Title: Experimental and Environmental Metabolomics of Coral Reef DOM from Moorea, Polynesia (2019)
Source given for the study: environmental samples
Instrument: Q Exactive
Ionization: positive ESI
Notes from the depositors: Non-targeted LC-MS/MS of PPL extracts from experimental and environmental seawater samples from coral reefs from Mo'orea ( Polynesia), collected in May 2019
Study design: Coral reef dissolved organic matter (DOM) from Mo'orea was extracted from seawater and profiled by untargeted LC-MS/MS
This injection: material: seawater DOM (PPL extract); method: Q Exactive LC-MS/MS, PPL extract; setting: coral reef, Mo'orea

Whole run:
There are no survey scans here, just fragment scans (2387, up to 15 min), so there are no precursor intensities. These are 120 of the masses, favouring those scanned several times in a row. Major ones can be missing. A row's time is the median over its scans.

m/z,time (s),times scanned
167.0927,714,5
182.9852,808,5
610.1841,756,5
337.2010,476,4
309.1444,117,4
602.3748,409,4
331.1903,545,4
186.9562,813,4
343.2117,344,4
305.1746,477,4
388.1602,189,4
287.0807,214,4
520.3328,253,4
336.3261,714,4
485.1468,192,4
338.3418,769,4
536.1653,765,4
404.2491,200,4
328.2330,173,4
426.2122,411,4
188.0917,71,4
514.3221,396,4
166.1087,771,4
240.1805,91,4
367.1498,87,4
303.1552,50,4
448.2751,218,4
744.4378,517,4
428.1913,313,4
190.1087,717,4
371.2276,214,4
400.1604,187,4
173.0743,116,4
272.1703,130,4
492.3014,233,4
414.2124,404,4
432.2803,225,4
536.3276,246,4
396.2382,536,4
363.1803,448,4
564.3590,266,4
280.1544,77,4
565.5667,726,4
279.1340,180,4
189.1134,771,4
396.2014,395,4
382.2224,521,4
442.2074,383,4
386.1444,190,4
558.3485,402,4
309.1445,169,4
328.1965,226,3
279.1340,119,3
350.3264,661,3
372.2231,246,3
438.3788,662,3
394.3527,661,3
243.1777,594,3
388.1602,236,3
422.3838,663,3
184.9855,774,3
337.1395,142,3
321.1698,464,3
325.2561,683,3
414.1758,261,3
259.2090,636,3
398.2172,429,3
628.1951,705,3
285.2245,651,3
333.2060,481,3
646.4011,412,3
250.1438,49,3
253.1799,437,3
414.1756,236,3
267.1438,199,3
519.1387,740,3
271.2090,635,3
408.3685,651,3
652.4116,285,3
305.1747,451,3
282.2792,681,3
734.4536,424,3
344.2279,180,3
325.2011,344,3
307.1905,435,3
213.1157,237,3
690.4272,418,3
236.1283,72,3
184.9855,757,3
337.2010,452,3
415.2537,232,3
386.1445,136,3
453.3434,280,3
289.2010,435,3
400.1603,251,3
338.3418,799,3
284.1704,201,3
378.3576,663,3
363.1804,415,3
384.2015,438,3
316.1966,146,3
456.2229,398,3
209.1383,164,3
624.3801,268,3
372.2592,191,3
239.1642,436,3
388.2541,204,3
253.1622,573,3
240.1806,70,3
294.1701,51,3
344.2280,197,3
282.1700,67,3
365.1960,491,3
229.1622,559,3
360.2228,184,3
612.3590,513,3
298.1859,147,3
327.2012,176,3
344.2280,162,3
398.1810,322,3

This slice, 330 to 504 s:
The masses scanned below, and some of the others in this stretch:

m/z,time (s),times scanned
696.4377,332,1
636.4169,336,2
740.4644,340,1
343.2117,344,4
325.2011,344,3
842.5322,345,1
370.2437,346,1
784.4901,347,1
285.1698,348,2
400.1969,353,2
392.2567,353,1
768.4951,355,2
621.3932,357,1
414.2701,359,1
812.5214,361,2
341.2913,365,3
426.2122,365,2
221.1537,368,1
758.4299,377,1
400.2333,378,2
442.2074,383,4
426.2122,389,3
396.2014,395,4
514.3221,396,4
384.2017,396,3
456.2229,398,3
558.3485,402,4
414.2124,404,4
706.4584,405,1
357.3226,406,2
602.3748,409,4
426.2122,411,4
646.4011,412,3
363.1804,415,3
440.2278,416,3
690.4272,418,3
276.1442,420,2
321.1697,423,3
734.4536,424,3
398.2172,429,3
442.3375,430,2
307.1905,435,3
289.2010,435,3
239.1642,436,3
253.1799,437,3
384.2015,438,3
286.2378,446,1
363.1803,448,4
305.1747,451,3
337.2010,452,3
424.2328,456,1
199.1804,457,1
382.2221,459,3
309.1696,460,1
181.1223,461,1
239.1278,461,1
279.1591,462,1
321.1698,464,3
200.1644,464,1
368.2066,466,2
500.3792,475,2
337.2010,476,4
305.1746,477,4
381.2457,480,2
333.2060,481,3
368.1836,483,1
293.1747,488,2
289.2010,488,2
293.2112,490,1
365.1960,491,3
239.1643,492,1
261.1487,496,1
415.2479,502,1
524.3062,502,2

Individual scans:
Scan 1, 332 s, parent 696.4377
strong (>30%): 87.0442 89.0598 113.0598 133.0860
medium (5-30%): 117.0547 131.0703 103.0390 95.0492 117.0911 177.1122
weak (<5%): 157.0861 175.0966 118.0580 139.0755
Tentatively HO-PEG15-OH, OCCOCCOCCOCCOCCOCCOCCOCCOCCOCCOCCOCCOCCOCCOCCO (C30H62O16, [M+NH4]+).
Ranked candidates for C30H62O16 [M+NH4]+:
- HO-PEG15-OH, OCCOCCOCCOCCOCCOCCOCCOCCOCCOCCOCCOCCOCCOCCOCCO, p=0.54
- COC(COCCOCCOCCOCCOCCOCCOCCOCCOCCOCCOCCOCCOCCO)OC (in silico), p=0.03
- other, p=0.43

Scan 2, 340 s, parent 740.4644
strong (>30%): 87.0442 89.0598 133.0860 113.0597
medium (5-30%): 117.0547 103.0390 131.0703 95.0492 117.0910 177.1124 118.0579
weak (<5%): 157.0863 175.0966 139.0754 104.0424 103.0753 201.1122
Tentatively HO-PEG16-OH, OCCOCCOCCOCCOCCOCCOCCOCCOCCOCCOCCOCCOCCOCCOCCOCCO (C32H66O17, [M+NH4]+).
Ranked candidates for C32H66O17 [M+NH4]+:
- HO-PEG16-OH, OCCOCCOCCOCCOCCOCCOCCOCCOCCOCCOCCOCCOCCOCCOCCOCCO, p=0.59
- CCOC(O)COCCOCCOCCOCCOCCOCCOCCOCCOCCOCCOCCOCCOCCOCCO, p=0.05
- other, p=0.36

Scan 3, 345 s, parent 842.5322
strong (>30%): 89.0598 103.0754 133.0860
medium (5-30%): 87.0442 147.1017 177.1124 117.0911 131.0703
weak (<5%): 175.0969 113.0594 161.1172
C37H80NO19+; most likely C37H76O19 as [M+NH4]+. No structure assigned.
Ranked candidates for C37H76O19 [M+NH4]+:
- COCCOCCOCCOCCOCCOCCOCCOCCOCCOCCOCCOCCOCCOCCOCCOCCOCCOCCO, p=0.49
- other, p=0.51

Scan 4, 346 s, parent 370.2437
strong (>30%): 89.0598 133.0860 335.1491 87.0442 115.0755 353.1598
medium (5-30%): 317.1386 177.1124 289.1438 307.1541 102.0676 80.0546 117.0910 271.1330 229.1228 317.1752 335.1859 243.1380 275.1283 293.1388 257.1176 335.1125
C16H36NO8+; most likely C16H32O8 as [M+NH4]+. No structure assigned.

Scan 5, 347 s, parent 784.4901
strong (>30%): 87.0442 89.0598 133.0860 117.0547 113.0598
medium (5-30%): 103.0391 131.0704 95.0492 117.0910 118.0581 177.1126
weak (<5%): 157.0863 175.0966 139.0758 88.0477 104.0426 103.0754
Tentatively HO-PEG17-OH, OCCOCCOCCOCCOCCOCCOCCOCCOCCOCCOCCOCCOCCOCCOCCOCCOCCO (C34H70O18, [M+NH4]+).
Ranked candidates for C34H70O18 [M+NH4]+:
- HO-PEG17-OH, OCCOCCOCCOCCOCCOCCOCCOCCOCCOCCOCCOCCOCCOCCOCCOCCOCCO, p=0.58
- other, p=0.42

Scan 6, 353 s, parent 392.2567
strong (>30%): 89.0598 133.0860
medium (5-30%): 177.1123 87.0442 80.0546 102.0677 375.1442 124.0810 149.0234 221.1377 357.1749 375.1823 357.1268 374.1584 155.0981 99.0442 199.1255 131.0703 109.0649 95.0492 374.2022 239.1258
Small ions: 133.0860 C6H13O3+, 131.0703 C6H11O3+, 99.0442 C5H7O2+, 89.0598 C4H9O2+, 87.0442 C4H7O2+. Often a marker: 133.0860 (polyethylene glycol unit), 89.0598 (polyethylene glycol unit); isomers are possible.

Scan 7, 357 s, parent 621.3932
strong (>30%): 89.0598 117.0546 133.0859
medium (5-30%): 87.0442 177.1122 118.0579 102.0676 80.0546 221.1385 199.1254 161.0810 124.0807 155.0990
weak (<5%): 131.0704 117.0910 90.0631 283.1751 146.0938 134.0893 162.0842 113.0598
Small ions: 161.0810 C7H13O4+, 133.0859 C6H13O3+, 117.0546 C5H9O3+, 89.0598 C4H9O2+, 87.0442 C4H7O2+. Often a marker: 133.0859 (polyethylene glycol unit), 89.0598 (polyethylene glycol unit); isomers are possible.

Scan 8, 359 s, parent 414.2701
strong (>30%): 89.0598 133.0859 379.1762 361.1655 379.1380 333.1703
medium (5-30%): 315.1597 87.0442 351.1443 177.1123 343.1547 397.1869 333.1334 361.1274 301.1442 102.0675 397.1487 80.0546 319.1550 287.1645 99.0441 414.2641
Small ions: 133.0859 C6H13O3+, 99.0441 C5H7O2+, 89.0598 C4H9O2+, 87.0442 C4H7O2+. Often a marker: 133.0859 (polyethylene glycol unit), 89.0598 (polyethylene glycol unit); isomers are possible.

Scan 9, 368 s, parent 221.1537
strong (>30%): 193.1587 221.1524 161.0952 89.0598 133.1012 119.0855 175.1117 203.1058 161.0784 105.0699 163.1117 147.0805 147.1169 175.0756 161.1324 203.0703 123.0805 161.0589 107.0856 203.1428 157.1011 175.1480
C14H21O2+; most likely C14H20O2 as [M+H]+. No structure assigned.

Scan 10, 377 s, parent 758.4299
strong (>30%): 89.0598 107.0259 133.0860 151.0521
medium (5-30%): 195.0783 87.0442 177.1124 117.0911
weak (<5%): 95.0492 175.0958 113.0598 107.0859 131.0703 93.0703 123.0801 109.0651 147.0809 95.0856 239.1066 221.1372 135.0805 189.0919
Small ions: 133.0860 C6H13O3+, 117.0911 C6H13O2+, 89.0598 C4H9O2+, 87.0442 C4H7O2+. Often a marker: 133.0860 (polyethylene glycol unit), 89.0598 (polyethylene glycol unit); isomers are possible.

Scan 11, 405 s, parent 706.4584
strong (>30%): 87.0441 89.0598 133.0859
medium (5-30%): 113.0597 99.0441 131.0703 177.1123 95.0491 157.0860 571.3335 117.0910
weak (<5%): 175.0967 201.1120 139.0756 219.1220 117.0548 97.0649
Ion formula probably C32H68NO15+.

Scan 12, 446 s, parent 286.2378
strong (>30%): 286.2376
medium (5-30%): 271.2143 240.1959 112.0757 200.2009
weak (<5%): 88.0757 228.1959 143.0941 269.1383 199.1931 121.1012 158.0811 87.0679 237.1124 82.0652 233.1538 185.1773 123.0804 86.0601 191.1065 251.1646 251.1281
Ion formula probably C16H32NO3+.

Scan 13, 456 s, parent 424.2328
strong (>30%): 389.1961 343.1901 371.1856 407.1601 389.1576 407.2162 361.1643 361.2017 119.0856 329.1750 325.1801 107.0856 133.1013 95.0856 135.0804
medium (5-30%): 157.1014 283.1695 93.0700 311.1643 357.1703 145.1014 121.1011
C22H34NO7+; most likely C22H30O7 as [M+NH4]+. No structure assigned.

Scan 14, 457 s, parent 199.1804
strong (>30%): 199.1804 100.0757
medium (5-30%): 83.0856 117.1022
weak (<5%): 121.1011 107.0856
C11H23N2O+; most likely C11H22N2O as [M+H]+. No structure assigned.

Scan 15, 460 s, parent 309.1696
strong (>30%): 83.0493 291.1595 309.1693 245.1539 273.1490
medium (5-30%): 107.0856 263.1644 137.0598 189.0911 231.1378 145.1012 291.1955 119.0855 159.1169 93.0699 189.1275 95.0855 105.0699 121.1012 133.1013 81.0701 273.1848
Ion formula C17H25O5+; adduct and structure open.

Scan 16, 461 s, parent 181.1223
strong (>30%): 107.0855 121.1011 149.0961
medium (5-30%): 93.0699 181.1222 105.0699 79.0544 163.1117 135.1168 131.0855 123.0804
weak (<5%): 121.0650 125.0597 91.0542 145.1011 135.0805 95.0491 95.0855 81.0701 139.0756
Ion formula C11H17O2+; adduct and structure open.

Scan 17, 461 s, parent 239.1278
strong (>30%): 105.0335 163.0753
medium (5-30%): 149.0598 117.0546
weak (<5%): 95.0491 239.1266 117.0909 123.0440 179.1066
C13H19O4+; most likely C13H18O4 as [M+H]+. No structure assigned.

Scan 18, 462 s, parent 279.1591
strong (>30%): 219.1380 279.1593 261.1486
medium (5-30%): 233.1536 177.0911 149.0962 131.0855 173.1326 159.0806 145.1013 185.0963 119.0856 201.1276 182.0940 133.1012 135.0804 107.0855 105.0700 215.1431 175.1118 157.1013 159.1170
C16H23O4+; most likely C16H22O4 as [M+H]+. No structure assigned.

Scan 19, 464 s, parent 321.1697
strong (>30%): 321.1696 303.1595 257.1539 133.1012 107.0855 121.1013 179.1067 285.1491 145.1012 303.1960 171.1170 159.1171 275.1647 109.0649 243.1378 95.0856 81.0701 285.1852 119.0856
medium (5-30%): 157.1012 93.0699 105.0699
C18H25O5+; most likely C18H24O5 as [M+H]+. No structure assigned.

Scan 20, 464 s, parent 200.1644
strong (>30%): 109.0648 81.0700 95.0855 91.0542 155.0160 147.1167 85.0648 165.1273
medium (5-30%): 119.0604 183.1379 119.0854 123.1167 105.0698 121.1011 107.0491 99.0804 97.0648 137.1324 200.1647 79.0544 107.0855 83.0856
Ion formula C11H22NO2+; adduct and structure open.

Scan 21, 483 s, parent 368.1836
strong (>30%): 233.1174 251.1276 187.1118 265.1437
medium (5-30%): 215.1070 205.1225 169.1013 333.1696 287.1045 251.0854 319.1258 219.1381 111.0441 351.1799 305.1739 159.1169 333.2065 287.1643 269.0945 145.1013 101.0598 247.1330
Probably not a sample metabolite as such: calcium adduct ion, CaC14H31N3O4Na+.

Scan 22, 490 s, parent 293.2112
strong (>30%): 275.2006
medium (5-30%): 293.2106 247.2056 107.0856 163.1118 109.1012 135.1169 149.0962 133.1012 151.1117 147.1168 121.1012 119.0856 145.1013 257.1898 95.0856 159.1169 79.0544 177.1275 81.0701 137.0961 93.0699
Ion formula C18H29O3+; adduct and structure open.

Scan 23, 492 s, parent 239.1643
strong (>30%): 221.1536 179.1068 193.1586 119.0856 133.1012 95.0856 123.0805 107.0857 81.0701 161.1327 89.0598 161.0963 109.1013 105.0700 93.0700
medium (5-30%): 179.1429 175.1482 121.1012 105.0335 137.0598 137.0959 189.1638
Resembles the [M+H-H2O]+ spectrum of 5-hydroxyculmorin (CC1(C)C(O)CCC2(C)C3C(O)CC2(C)C(O)C31, m/z 237.1849); the precursor differs by +O -CH2. Ion formula C14H23O3+. The formula is firmer than the structure.

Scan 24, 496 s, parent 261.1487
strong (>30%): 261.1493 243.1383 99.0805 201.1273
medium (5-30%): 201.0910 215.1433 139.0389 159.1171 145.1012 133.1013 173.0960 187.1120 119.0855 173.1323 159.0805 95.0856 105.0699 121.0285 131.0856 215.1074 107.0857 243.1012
Level 3: related to the [M+H]+ ion of parthenolide, C=C1C(=O)OC2C1CCC(C)=CCCC1(C)OC21, with +C (+12.0000 Da). So [M+H]+ of C16H20O3. The scaffold is a hypothesis.

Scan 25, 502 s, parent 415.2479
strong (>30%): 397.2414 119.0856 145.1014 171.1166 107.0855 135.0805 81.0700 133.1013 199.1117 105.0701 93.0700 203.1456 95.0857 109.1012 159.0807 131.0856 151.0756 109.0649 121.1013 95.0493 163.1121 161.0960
C25H35O5+; most likely C25H34O5 as [M+H]+. No structure assigned.

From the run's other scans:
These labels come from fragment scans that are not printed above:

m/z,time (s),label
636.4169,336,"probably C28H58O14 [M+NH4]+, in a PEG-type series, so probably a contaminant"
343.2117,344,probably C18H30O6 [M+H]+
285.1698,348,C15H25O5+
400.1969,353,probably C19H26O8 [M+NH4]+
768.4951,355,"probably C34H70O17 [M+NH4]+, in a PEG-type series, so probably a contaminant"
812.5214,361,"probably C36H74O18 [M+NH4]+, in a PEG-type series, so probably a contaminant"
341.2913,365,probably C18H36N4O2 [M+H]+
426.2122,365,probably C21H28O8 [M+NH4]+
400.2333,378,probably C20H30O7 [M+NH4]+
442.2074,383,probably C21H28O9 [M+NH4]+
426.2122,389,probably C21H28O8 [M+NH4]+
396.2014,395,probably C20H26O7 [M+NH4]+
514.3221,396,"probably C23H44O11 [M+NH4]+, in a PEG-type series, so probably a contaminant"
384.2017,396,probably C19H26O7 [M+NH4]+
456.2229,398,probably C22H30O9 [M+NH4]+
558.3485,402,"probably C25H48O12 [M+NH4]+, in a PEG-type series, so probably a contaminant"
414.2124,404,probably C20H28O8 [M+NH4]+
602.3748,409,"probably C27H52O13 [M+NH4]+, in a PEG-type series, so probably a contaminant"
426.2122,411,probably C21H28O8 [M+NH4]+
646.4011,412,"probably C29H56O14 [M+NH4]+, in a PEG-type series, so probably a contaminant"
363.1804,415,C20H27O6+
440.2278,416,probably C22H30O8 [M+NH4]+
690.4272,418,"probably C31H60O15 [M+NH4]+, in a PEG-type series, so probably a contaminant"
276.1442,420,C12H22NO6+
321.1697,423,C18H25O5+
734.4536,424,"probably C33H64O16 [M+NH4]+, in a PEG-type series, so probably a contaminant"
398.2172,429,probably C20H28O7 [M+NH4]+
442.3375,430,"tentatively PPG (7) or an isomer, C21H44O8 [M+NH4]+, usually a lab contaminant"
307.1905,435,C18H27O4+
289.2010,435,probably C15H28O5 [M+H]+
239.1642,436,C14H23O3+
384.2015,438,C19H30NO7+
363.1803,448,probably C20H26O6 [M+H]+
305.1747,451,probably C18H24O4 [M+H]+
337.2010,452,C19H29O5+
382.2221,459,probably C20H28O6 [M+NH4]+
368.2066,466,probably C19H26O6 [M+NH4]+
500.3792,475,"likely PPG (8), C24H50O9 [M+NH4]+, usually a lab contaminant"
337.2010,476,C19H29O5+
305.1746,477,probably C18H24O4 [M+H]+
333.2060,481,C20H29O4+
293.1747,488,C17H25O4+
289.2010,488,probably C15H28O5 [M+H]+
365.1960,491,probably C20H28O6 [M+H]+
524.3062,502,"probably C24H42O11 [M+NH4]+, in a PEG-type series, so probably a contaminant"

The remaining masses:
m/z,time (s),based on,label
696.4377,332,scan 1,"tentatively HO-PEG15-OH, C30H62O16 [M+NH4]+, usually a lab contaminant"
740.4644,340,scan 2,"tentatively HO-PEG16-OH, C32H66O17 [M+NH4]+, usually a lab contaminant"
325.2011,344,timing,probably [M+H-H2O]+ of the molecule that gives 343.2117 (C18H30O6)
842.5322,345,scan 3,probably C37H76O19 [M+NH4]+
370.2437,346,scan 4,probably C16H32O8 [M+NH4]+
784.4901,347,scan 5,"tentatively HO-PEG17-OH, C34H70O18 [M+NH4]+, usually a lab contaminant"
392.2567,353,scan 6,unlabelled
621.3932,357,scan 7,unlabelled
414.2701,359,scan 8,unlabelled
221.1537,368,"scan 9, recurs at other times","probably C14H20O2 [M+H]+ (perhaps background, or a peak's tail)"
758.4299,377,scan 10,unlabelled
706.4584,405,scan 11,"tentatively C32H68NO15+, in a PEG-type series, so probably a contaminant"
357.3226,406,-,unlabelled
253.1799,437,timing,probably [M+H-2H2O]+ of the molecule that gives 289.2010 (C15H28O5)
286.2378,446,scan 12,tentatively C16H32NO3+
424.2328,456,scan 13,probably C22H30O7 [M+NH4]+
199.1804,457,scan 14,probably C11H22N2O [M+H]+
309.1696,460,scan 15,C17H25O5+
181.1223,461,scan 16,C11H17O2+
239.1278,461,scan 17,probably C13H18O4 [M+H]+
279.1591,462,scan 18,probably C16H22O4 [M+H]+
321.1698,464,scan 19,probably C18H24O5 [M+H]+
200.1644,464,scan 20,C11H22NO2+
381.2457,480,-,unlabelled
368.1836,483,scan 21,probably a calcium adduct ion
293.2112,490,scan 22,C18H29O3+
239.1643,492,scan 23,C14H23O3+
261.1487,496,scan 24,probably C16H20O3 [M+H]+
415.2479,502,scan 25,probably C25H34O5 [M+H]+

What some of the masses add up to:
- At 344 s, 2 masses probably come from one molecule, C18H30O6: 343.2117 [M+H]+ and 325.2011 [M+H-H2O]+.
- At 435 s, 2 masses probably come from one molecule, C15H28O5: 289.2010 [M+H]+ and 253.1799 [M+H-2H2O]+.